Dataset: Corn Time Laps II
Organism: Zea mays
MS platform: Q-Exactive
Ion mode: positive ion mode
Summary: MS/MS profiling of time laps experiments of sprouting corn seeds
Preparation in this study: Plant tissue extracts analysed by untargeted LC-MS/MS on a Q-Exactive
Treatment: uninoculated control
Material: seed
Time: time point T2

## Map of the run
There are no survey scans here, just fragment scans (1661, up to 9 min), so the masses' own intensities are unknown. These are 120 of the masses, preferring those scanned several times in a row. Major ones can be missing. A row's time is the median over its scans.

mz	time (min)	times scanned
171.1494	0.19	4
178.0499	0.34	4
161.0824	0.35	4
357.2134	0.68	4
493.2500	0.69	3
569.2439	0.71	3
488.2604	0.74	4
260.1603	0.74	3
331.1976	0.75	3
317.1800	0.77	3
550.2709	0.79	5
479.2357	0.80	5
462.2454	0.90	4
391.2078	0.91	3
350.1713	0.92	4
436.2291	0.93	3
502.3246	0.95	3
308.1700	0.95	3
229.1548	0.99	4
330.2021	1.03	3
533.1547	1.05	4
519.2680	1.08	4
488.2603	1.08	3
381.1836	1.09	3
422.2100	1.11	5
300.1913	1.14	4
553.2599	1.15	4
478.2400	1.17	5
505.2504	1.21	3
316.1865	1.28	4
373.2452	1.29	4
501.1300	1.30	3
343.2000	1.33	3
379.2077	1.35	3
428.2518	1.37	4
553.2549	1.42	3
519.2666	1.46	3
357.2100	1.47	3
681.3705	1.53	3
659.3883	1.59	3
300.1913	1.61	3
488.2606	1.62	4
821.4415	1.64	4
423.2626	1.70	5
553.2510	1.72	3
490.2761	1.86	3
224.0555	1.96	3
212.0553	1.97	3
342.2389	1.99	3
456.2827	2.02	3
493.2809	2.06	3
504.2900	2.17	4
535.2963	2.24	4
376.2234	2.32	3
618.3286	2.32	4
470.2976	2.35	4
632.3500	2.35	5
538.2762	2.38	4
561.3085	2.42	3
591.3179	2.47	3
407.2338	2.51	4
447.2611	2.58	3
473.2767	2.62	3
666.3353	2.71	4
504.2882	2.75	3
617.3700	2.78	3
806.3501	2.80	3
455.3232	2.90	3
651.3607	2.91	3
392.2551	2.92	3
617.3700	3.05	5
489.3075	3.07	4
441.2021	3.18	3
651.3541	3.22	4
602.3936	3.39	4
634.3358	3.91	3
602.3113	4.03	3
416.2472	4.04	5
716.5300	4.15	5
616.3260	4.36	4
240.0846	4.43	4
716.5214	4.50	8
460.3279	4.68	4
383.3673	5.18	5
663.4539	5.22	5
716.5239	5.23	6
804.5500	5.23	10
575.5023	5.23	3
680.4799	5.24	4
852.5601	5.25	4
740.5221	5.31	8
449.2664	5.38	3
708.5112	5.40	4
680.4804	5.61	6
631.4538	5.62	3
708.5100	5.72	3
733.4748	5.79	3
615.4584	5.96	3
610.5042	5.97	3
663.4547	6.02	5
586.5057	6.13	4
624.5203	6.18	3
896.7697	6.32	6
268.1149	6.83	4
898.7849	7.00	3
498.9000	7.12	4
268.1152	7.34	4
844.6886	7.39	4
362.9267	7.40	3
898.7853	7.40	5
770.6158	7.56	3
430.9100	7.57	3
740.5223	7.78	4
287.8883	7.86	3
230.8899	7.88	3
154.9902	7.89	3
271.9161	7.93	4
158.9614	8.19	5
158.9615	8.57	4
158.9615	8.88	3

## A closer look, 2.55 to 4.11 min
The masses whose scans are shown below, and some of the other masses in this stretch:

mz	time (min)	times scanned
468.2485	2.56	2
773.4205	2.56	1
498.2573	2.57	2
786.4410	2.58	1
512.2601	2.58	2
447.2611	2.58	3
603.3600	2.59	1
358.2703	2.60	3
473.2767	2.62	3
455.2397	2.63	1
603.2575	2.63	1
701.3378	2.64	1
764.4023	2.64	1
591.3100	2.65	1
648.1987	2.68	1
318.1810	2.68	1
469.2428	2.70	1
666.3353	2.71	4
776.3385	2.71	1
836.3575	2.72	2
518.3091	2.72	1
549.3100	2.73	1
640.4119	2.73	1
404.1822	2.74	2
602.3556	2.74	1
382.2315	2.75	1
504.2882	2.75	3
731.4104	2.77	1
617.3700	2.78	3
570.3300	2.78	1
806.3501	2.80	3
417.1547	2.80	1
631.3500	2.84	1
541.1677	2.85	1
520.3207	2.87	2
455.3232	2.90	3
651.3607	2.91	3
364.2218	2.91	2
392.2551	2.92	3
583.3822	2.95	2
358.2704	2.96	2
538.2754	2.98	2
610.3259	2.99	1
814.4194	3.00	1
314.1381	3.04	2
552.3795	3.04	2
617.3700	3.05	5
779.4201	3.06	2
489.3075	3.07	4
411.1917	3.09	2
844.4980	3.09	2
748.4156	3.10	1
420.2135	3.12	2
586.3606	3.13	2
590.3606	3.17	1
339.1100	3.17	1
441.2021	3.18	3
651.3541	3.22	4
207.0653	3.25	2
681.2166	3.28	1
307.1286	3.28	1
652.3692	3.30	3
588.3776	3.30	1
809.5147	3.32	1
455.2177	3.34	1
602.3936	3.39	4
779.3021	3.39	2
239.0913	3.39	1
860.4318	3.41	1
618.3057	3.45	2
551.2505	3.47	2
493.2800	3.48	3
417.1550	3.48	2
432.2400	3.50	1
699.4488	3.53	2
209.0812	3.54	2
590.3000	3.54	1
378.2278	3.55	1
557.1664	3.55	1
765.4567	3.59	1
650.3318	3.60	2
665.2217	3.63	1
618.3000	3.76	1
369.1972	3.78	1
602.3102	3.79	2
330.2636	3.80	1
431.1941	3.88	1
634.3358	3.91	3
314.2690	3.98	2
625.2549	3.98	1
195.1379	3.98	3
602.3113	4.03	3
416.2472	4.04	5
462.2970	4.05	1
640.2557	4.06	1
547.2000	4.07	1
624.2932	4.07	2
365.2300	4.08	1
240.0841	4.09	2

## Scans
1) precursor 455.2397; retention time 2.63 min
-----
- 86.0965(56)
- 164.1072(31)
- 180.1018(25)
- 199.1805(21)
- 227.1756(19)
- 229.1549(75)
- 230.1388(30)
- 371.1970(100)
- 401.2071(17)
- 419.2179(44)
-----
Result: C22H35N2O8+; most likely C22H34N2O8 as [M+H]+. No structure assigned. Class: Carboxylic acids and derivatives.
Peak formulas, by exact mass: 86.0965 = C5H12N+; 164.1072 = C10H14NO+; 180.1018 = C10H14NO2+; 199.1805 = C11H23N2O+; 227.1756 = C12H23N2O2+; 229.1549 = C11H21N2O3+; 230.1388 = C11H20NO4+; 371.1970 = C21H27N2O4+; 401.2071 = C22H29N2O5+; 419.2179 = C22H31N2O6+
Structure candidates for C22H34N2O8 [M+H]+, most likely first: COC(=O)C(Cc1ccccc1)NC(=O)C(CC(C)C)NCC(=O)C(O)C(O)C(O)CO (in silico): 0.11; none of these: 0.89

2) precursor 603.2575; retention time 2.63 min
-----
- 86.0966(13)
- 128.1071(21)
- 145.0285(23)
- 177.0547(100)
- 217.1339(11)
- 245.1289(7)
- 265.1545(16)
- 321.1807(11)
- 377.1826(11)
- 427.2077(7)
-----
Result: By mass alone: 86.0966 C5H12N+.

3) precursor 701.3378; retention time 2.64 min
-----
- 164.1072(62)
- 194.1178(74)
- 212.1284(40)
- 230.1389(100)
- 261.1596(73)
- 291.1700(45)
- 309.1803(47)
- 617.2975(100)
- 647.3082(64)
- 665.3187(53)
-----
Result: Mass differences fit 2 H2O to 665.3187, 3 H2O to 647.3082. Tentative formulas, best first: C41H47F2N2O6+ 0.85; C35H49N4O11+ 0.11. Top candidate: [M+H]+ of C41H46F2N2O6. If C41H47F2N2O6+: fragments: 665.3187 C41H43F2N2O4+, 647.3082 C41H41F2N2O3+, 230.1389 C11H20NO4+.

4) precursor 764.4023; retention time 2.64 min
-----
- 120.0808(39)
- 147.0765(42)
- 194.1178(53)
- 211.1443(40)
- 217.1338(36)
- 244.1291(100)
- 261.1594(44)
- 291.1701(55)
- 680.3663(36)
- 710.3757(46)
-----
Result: By mass alone: 120.0808 C8H10N+. Often a marker: 120.0808 (phenylalanine immonium); isomers are possible.

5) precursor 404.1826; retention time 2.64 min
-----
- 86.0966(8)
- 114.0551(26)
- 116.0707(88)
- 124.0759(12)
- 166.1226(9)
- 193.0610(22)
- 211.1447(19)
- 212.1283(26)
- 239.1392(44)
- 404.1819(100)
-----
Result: By mass alone: 116.0707 C5H10NO2+, 114.0551 C5H8NO2+, 86.0966 C5H12N+. Tentative formulas, best first: C20H26N3O6+ 0.09.

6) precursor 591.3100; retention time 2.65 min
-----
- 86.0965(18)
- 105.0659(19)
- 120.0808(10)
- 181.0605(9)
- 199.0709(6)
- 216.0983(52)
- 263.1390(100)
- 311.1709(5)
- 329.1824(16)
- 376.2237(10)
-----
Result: Best ion formula, uncertain: C28H43N6O8+. This scan alone may not settle the call.
Peak formulas, by exact mass: 86.0965 = C5H12N+; 105.0659 = C3H9N2O2+; 120.0808 = C8H10N+; 181.0605 = C8H9N2O3+; 199.0709 = C8H11N2O4+; 216.0983 = C8H14N3O4+; 263.1390 = C14H19N2O3+; 329.1824 = C14H25N4O5+; 376.2237 = C20H30N3O4+

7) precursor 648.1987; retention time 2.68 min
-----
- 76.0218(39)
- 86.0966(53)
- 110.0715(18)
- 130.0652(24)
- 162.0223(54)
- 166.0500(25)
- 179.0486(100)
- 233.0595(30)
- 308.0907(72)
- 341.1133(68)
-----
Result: By mass alone: 130.0652 C9H8N+, 86.0966 C5H12N+. Often a marker: 130.0652 (indole methylene), 86.0966 (leucine or isoleucine immonium); isomers are possible.

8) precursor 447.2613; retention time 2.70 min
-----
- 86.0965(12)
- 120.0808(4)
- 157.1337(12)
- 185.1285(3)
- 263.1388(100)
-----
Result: C23H35N4O5+; most likely C23H34N4O5 as [M+H]+. No structure assigned. This scan alone may not settle the call.
Peak formulas, by exact mass: 86.0965 = C5H12N+; 157.1337 = C8H17N2O+; 263.1388 = C14H19N2O3+

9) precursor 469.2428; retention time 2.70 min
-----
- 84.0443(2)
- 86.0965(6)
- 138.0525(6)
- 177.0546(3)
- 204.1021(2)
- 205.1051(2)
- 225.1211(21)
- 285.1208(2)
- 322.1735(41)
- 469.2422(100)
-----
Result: C23H34N4NaO5+; most likely C23H34N4O5 as [M+Na]+. No structure assigned. Class: Polypeptides.
Peak formulas, by exact mass: 84.0443 = C4H6NO+; 86.0965 = C5H12N+; 138.0525 = C5H9NNaO2+; 177.0546 = C10H9O3+; 204.1021 = C12H14NO2+; 205.1051 = C8H14N4NaO+; 225.1211 = C9H18N2NaO3+; 322.1735 = C14H25N3NaO4+; 469.2422 = precursor

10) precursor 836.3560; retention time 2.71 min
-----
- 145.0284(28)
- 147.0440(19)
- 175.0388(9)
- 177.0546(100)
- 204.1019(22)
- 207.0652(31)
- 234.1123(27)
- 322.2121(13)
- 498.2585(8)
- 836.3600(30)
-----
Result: C43H54N3O14+; most likely C43H53N3O14 as [M+H]+. No structure assigned. This scan alone may not settle the call.
Peak formulas, by exact mass: 145.0284 = C9H5O2+; 147.0440 = C9H7O2+; 175.0388 = C10H7O3+; 177.0546 = C10H9O3+; 204.1019 = C12H14NO2+; 207.0652 = C11H11O4+; 234.1123 = C13H16NO3+; 322.2121 = C17H28N3O3+; 498.2585 = C27H36N3O6+; 836.3600 = precursor

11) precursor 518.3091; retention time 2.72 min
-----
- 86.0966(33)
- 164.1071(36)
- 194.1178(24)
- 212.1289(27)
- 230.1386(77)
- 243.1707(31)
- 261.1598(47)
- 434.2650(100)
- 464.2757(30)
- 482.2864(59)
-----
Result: Mass differences fit 2 H2O to 482.2864, 3 H2O to 464.2757. By mass alone: 86.0966 C5H12N+. Often a marker: 86.0966 (leucine or isoleucine immonium); isomers are possible.

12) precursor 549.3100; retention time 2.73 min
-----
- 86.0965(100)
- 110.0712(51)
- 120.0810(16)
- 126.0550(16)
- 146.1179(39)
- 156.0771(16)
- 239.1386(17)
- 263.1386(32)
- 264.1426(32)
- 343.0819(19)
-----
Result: By mass alone: 146.1179 C7H16NO2+, 120.0810 C8H10N+, 86.0965 C5H12N+. Often a marker: 120.0810 (phenylalanine immonium), 86.0965 (leucine or isoleucine immonium); isomers are possible.

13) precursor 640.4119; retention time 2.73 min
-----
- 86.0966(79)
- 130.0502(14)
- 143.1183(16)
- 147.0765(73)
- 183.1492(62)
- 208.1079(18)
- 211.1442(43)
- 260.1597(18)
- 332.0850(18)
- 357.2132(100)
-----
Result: By mass alone: 143.1183 C7H15N2O+, 130.0502 C5H8NO3+, 86.0966 C5H12N+. Often a marker: 86.0966 (leucine or isoleucine immonium); isomers are possible.

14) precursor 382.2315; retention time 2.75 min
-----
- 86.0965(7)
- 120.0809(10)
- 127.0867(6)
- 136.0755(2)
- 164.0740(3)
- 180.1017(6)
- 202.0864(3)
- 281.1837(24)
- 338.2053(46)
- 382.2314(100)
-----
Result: C17H33N3NaO5+; most likely C17H33N3O5 as [M+Na]+. No structure assigned. Class: Polypeptides.
Peak formulas, by exact mass: 86.0965 = C5H12N+; 120.0809 = C8H10N+; 127.0867 = C6H11N2O+; 136.0755 = C8H10NO+; 180.1017 = C10H14NO2+; 202.0864 = C12H12NO2+; 281.1837 = C13H26N2NaO3+; 382.2314 = precursor

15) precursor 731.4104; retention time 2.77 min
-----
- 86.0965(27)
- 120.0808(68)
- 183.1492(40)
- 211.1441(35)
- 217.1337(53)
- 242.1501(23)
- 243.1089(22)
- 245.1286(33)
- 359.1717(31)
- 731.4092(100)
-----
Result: C35H55N8O9+; most likely C35H54N8O9 as [M+H]+. No structure assigned. Class: Polypeptides.
Peak formulas, by exact mass: 86.0965 = C5H12N+; 120.0808 = C8H10N+; 183.1492 = C10H19N2O+; 211.1441 = C11H19N2O2+; 217.1337 = C13H17N2O+; 242.1501 = C11H20N3O3+; 245.1286 = C14H17N2O2+; 731.4092 = precursor
Structure candidates for C35H54N8O9 [M+H]+, most likely first: CC(C)CC(N)C(=O)N1CCCC1C(=O)NC(Cc1ccccc1)C(=O)NC(CC(N)=O)C(=O)NC(CCC(N)=O)C(=O)NC(CC(C)C)C(=O)O: 0.16; none of these: 0.84

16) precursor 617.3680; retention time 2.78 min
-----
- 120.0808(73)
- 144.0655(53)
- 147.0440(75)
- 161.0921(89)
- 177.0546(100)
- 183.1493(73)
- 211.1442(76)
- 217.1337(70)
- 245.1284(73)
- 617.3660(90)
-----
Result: By mass alone: 144.0655 C6H10NO3+, 120.0808 C8H10N+. Often a marker: 120.0808 (phenylalanine immonium); isomers are possible.

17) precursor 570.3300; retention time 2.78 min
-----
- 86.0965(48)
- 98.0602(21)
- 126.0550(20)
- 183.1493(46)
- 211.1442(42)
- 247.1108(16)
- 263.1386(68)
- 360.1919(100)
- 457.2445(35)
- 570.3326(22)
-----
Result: C30H44N5O6+; most likely C30H43N5O6 as [M+H]+. No structure assigned. Class: Polypeptides.
Peak formulas, by exact mass: 86.0965 = C5H12N+; 98.0602 = C5H8NO+; 126.0550 = C6H8NO2+; 183.1493 = C10H19N2O+; 211.1442 = C11H19N2O2+; 247.1108 = C18H15O+; 263.1386 = C14H19N2O3+; 360.1919 = C19H26N3O4+; 457.2445 = C24H33N4O5+; 570.3326 = precursor

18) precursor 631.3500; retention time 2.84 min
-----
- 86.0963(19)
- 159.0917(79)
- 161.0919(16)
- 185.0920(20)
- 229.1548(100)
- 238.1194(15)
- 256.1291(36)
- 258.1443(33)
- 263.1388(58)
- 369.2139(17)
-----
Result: By mass alone: 161.0919 C6H13N2O3+, 159.0917 C10H11N2+, 86.0963 C5H12N+. Often a marker: 159.0917 (tryptophan immonium), 86.0963 (leucine or isoleucine immonium); isomers are possible.

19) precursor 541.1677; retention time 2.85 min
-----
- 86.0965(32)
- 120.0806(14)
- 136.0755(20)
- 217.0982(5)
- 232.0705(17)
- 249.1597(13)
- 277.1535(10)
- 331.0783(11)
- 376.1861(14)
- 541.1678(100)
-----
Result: By mass alone: 120.0806 C8H10N+, 86.0965 C5H12N+. Often a marker: 120.0806 (phenylalanine immonium), 86.0965 (leucine or isoleucine immonium); isomers are possible. Tentative formulas, best first: C23H29N2O13+ 0.18; C15H35N4O13P2+ 0.10.

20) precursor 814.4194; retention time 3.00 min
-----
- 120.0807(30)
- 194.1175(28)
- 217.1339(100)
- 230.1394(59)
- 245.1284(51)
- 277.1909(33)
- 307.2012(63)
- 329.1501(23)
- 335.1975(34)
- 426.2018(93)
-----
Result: By mass alone: 120.0807 C8H10N+. Often a marker: 120.0807 (phenylalanine immonium); isomers are possible.

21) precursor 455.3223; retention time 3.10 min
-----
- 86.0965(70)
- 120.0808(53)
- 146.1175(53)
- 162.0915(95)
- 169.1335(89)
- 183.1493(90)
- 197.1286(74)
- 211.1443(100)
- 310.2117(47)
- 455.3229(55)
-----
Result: C23H43N4O5+; most likely C23H42N4O5 as [M+H]+. No structure assigned.
Peak formulas, by exact mass: 86.0965 = C5H12N+; 120.0808 = C8H10N+; 146.1175 = C7H16NO2+; 162.0915 = C10H12NO+; 169.1335 = C9H17N2O+; 183.1493 = C10H19N2O+; 197.1286 = C10H17N2O2+; 211.1443 = C11H19N2O2+; 310.2117 = C16H28N3O3+; 455.3229 = precursor

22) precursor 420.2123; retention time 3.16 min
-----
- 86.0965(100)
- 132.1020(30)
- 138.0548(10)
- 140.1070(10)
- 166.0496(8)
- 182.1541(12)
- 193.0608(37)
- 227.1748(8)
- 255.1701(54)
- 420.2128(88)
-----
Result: Best ion formula, uncertain: C21H30N3O6+.
Peak formulas, by exact mass: 86.0965 = C5H12N+; 132.1020 = C6H14NO2+; 138.0548 = C7H8NO2+; 140.1070 = C8H14NO+; 166.0496 = C8H8NO3+; 182.1541 = C11H20NO+; 193.0608 = C9H9N2O3+; 227.1748 = C12H23N2O2+; 255.1701 = C13H23N2O3+; 420.2128 = precursor

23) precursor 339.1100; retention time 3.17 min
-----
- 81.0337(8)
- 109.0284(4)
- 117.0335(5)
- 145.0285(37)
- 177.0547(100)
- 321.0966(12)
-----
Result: Tentatively HY-N2723, COc1cc(C=CC(=O)OCC2OC(O)C(O)C(O)C2O)ccc1O or a related isomer (C16H20O9, [M+H-H2O]+). Class: Cinnamic acids and derivatives.
Peak formulas, by exact mass: 81.0337 = C5H5O+; 117.0335 = C8H5O+; 145.0285 = C9H5O2+; 177.0547 = C10H9O3+; 321.0966 = C16H17O7+
Structure candidates for C16H20O9 [M+H-H2O]+, most likely first: HY-N2723, COc1cc(C=CC(=O)OCC2OC(O)C(O)C(O)C2O)ccc1O: 0.19; Feruloyl Hexoside, COc1cc(C=CC(=O)OC2OC(CO)C(O)C(O)C2O)ccc1O: 0.14; none of these: 0.67

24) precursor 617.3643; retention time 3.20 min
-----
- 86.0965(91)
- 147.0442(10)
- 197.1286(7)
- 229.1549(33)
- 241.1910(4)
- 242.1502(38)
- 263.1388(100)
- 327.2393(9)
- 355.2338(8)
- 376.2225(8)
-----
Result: C31H49N6O7+; most likely C31H48N6O7 as [M+H]+. No structure assigned. Class: Polypeptides. This scan alone may not settle the call.
Peak formulas, by exact mass: 86.0965 = C5H12N+; 147.0442 = C9H7O2+; 197.1286 = C10H17N2O2+; 229.1549 = C11H21N2O3+; 242.1502 = C11H20N3O3+; 263.1388 = C14H19N2O3+; 327.2393 = C16H31N4O3+; 355.2338 = C17H31N4O4+; 376.2225 = C20H30N3O4+

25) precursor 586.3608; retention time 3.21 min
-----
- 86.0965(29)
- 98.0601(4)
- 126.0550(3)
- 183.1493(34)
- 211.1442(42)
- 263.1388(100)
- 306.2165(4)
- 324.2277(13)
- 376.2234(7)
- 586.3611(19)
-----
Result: Tentatively CC(C)CC(N)C(=O)N1CCCC1C(=O)NC(CC(C)C)C(=O)N1CCCC1C(=O)NC(Cc1ccccc1)C(=O)O or a related isomer (C31H47N5O6, [M+H]+).
Peak formulas, by exact mass: 86.0965 = C5H12N+; 183.1493 = C10H19N2O+; 211.1442 = C11H19N2O2+; 263.1388 = C14H19N2O3+; 324.2277 = C17H30N3O3+; 376.2234 = C20H30N3O4+; 586.3611 = precursor
Structure candidates for C31H47N5O6 [M+H]+, most likely first: CC(C)CC(N)C(=O)N1CCCC1C(=O)NC(CC(C)C)C(=O)N1CCCC1C(=O)NC(Cc1ccccc1)C(=O)O: 0.34; none of these: 0.66

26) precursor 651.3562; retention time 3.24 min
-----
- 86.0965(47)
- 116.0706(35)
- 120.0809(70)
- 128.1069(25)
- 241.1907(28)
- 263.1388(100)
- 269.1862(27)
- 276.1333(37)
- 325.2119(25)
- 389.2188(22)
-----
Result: Best ion formula, uncertain: C32H51N4O10+. This scan alone may not settle the call.
Peak formulas, by exact mass: 86.0965 = C5H12N+; 116.0706 = C5H10NO2+; 120.0809 = C8H10N+; 128.1069 = C7H14NO+; 241.1907 = C13H25N2O2+; 263.1388 = C14H19N2O3+; 269.1862 = C14H25N2O3+; 276.1333 = C14H18N3O3+; 325.2119 = C17H29N2O4+

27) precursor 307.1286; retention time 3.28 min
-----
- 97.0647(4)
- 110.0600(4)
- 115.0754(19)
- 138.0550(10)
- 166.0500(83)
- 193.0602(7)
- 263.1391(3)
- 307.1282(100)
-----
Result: Best ion formula, uncertain: C15H19N2O5+. Another ion of the same compound would help confirm this.
Peak formulas, by exact mass: 97.0647 = C6H9O+; 110.0600 = C6H8NO+; 115.0754 = C6H11O2+; 138.0550 = C7H8NO2+; 166.0500 = C8H8NO3+; 193.0602 = C9H9N2O3+; 307.1282 = precursor

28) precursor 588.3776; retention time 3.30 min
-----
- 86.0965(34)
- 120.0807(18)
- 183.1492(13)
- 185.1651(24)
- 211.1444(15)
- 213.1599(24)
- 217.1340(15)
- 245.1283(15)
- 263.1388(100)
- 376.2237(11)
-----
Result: By mass alone: 120.0807 C8H10N+, 86.0965 C5H12N+. Often a marker: 120.0807 (phenylalanine immonium), 86.0965 (leucine or isoleucine immonium); isomers are possible.

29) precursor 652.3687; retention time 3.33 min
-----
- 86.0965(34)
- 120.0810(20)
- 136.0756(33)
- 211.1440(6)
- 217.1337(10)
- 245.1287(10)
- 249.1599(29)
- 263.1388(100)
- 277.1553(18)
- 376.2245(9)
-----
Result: C35H50N5O7+; most likely C35H49N5O7 as [M+H]+. No structure assigned.
Peak formulas, by exact mass: 86.0965 = C5H12N+; 120.0810 = C8H10N+; 136.0756 = C8H10NO+; 211.1440 = C11H19N2O2+; 217.1337 = C13H17N2O+; 245.1287 = C14H17N2O2+; 249.1599 = C14H21N2O2+; 263.1388 = C14H19N2O3+; 277.1553 = C15H21N2O3+
Structure candidates for C35H49N5O7 [M+H]+, most likely first: CC(C)CC(NC(=O)C(N)Cc1ccc(O)cc1)C(=O)NC(CC(C)C)C(=O)N1CCCC1C(=O)NC(Cc1ccccc1)C(=O)O (in silico): 0.05; CCC(C)C(NC(=O)C(N)Cc1ccc(O)cc1)C(=O)NC(CC(C)C)C(=O)N1CCCC1C(=O)NC(Cc1ccccc1)C(=O)O (in silico): 0.04; CCC(C)C(NC(=O)C(N)Cc1ccc(O)cc1)C(=O)NC(C(=O)N1CCCC1C(=O)NC(Cc1ccccc1)C(=O)O)C(C)CC (in silico): 0.03; none of these: 0.88

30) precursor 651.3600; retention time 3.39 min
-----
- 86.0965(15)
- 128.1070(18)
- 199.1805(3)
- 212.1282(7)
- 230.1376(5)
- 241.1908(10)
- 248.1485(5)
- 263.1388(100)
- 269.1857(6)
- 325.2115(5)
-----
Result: Best ion formula, uncertain: C32H51N4O10+.
Peak formulas, by exact mass: 86.0965 = C5H12N+; 128.1070 = C7H14NO+; 212.1282 = C11H18NO3+; 241.1908 = C13H25N2O2+; 248.1485 = C11H22NO5+; 263.1388 = C14H19N2O3+; 269.1857 = C14H25N2O3+; 325.2115 = C17H29N2O4+

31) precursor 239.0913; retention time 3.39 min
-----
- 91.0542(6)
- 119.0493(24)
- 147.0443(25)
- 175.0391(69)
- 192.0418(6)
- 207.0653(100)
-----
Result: [M+H]+ of C12H14O5, probably Methyl sinapate, COC(=O)C=Cc1cc(OC)c(O)c(OC)c1.
Peak formulas, by exact mass: 91.0542 = C7H7+ benzyl/tropylium; 119.0493 = C8H7O+; 147.0443 = C9H7O2+ coumaroyl acylium; 175.0391 = C10H7O3+; 207.0653 = C11H11O4+
Structure candidates for C12H14O5 [M+H]+, most likely first: Methyl sinapate, COC(=O)C=Cc1cc(OC)c(O)c(OC)c1: 0.76; methyl 5-hydroxy-4-methoxy-2-(1-methoxyethenyl)benzoate, C=C(OC)c1cc(OC)c(O)cc1C(=O)OC: 0.07; none of these: 0.17

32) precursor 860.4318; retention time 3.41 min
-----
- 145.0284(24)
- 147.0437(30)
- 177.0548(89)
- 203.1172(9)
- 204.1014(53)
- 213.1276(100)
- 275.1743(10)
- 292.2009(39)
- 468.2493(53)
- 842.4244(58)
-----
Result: Mass differences fit H2O to 842.4244.

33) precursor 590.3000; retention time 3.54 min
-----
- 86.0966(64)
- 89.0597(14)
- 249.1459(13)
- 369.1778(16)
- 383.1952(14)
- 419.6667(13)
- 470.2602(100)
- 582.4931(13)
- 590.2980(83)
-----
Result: By mass alone: 89.0597 C4H9O2+, 86.0966 C5H12N+. Often a marker: 86.0966 (leucine or isoleucine immonium); isomers are possible.

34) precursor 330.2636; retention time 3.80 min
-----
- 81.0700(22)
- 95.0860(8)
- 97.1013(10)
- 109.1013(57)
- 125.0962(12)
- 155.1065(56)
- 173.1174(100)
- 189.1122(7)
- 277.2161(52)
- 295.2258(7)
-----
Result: C18H36NO4+; most likely C18H32O4 as [M+NH4]+. No structure assigned.
Peak formulas, by exact mass: 81.0700 = C6H9+; 95.0860 = C7H11+; 97.1013 = C7H13+; 109.1013 = C8H13+; 125.0962 = C8H13O+; 155.1065 = C9H15O2+; 173.1174 = C9H17O3+; 189.1122 = C9H17O4+; 277.2161 = C18H29O2+; 295.2258 = C18H31O3+

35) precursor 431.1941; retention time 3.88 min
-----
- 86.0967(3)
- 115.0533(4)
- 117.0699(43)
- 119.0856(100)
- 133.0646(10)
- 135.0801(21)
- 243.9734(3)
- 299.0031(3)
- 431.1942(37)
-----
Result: C24H28N2NaO4+; most likely C24H28N2O4 as [M+Na]+. No structure assigned. Class: Cinnamic acids and derivatives. Another ion of the same compound would help confirm this.
Peak formulas, by exact mass: 117.0699 = C9H9+; 119.0856 = C9H11+; 133.0646 = C9H9O+; 135.0801 = C9H11O+; 431.1942 = precursor

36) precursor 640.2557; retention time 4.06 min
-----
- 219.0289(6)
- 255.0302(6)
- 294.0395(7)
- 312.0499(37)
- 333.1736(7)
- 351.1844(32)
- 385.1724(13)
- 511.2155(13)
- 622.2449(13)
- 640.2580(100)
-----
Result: Mass differences fit H2O to 622.2449, C5H7NO3 to 511.2155. Tentative formulas, best first: C25H42N3O16+ 0.50. Top candidate: [M+H]+ of C25H41N3O16. If C25H42N3O16+: peaks explained: 622.2449 C25H40N3O15+, 511.2155 C20H35N2O13+, 385.1724 C15H29O11+, 312.0499 C16H10NO6+, 219.0289 C11H7O5+.

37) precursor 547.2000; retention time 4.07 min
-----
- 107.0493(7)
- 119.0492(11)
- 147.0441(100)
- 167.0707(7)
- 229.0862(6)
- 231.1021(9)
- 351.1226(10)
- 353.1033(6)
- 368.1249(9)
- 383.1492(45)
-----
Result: C31H31O9+; most likely C31H30O9 as [M+H]+. No structure assigned.
Peak formulas, by exact mass: 107.0493 = C7H7O+; 119.0492 = C8H7O+; 147.0441 = C9H7O2+; 167.0707 = C9H11O3+; 229.0862 = C14H13O3+; 231.1021 = C14H15O3+; 351.1226 = C21H19O5+; 353.1033 = C20H17O6+; 383.1492 = C22H23O6+

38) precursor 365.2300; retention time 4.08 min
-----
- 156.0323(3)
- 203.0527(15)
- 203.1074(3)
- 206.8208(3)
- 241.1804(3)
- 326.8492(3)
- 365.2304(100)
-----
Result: Best ion formula, uncertain: C19H34NaO5+. Another ion of the same compound would help confirm this.

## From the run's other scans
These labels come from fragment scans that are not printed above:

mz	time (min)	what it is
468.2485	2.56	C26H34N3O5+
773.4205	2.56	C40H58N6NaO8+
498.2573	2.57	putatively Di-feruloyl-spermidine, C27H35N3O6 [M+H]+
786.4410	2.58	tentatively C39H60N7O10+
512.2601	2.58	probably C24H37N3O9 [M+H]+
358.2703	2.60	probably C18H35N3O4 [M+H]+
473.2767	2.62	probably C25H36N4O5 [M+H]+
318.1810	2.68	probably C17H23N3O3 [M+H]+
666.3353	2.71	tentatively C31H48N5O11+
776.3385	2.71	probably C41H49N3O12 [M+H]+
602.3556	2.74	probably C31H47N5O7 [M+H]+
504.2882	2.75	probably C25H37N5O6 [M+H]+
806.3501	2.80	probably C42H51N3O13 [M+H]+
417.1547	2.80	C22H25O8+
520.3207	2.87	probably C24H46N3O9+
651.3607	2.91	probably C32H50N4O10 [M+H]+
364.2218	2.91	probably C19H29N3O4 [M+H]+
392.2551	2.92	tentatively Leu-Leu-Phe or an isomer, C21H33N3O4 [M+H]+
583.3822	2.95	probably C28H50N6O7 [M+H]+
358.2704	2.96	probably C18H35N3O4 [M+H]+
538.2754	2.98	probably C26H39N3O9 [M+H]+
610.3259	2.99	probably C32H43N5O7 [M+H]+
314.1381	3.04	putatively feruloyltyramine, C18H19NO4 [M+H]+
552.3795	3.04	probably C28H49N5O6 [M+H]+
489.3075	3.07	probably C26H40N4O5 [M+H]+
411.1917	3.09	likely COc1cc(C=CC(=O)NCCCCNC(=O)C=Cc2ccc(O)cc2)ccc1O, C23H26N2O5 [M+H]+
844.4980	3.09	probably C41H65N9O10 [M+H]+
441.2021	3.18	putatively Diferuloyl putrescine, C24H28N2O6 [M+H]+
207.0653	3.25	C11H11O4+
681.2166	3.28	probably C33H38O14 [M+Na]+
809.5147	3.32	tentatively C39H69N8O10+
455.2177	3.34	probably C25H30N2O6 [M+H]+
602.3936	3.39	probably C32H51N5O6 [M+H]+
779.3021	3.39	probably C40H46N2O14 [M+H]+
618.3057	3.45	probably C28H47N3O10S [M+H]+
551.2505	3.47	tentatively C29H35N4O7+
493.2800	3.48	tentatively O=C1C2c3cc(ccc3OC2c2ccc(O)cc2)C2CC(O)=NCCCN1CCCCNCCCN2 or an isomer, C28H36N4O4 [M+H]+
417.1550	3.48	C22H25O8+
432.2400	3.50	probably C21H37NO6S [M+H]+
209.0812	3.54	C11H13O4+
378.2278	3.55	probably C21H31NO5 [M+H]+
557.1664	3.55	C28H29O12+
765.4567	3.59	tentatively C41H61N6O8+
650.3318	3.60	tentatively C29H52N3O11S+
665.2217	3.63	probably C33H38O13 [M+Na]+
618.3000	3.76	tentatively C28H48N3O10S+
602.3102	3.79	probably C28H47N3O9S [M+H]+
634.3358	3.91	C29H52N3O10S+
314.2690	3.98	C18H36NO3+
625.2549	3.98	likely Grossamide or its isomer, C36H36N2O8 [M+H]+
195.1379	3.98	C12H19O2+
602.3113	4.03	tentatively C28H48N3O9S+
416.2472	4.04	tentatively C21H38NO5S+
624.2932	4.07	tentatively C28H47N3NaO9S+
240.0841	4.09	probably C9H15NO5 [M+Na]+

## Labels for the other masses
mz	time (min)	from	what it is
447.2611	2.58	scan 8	probably C23H34N4O5 [M+H]+
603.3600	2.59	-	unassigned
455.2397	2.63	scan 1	probably C22H34N2O8 [M+H]+
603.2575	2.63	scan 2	unassigned
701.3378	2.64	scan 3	unassigned
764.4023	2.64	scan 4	unassigned
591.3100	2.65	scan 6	tentatively C28H43N6O8+
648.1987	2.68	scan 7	unassigned
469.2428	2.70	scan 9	probably C23H34N4O5 [M+Na]+
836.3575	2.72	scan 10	probably C43H53N3O14 [M+H]+
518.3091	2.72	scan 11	unassigned
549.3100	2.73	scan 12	unassigned
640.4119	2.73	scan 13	unassigned
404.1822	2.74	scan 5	unassigned
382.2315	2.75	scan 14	probably C17H33N3O5 [M+Na]+
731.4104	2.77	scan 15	probably C35H54N8O9 [M+H]+
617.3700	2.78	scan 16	unassigned
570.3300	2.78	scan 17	probably C30H43N5O6 [M+H]+
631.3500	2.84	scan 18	unassigned
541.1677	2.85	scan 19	unassigned
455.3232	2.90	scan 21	probably C23H42N4O5 [M+H]+
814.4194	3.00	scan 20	unassigned
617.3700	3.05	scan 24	probably C31H48N6O7 [M+H]+
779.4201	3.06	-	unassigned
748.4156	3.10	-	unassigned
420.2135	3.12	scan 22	tentatively C21H30N3O6+
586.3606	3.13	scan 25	tentatively CC(C)CC(N)C(=O)N1CCCC1C(=O)NC(CC(C)C)C(=O)N1CCCC1C(=O)NC(Cc1ccccc1)C(=O)O or an isomer, C31H47N5O6 [M+H]+
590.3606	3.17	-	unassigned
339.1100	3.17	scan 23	tentatively HY-N2723 or an isomer, C16H20O9 [M+H-H2O]+
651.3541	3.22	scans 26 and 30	tentatively C32H51N4O10+
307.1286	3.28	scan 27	tentatively C15H19N2O5+
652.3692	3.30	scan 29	probably C35H49N5O7 [M+H]+
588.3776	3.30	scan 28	unassigned
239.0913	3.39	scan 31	likely Methyl sinapate, C12H14O5 [M+H]+
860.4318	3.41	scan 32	unassigned
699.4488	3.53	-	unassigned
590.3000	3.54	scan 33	unassigned
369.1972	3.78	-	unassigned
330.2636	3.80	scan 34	probably C18H32O4 [M+NH4]+
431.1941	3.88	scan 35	probably C24H28N2O4 [M+Na]+
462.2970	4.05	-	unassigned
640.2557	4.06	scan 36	unassigned
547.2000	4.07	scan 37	probably C31H30O9 [M+H]+
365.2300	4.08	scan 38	tentatively C19H34NaO5+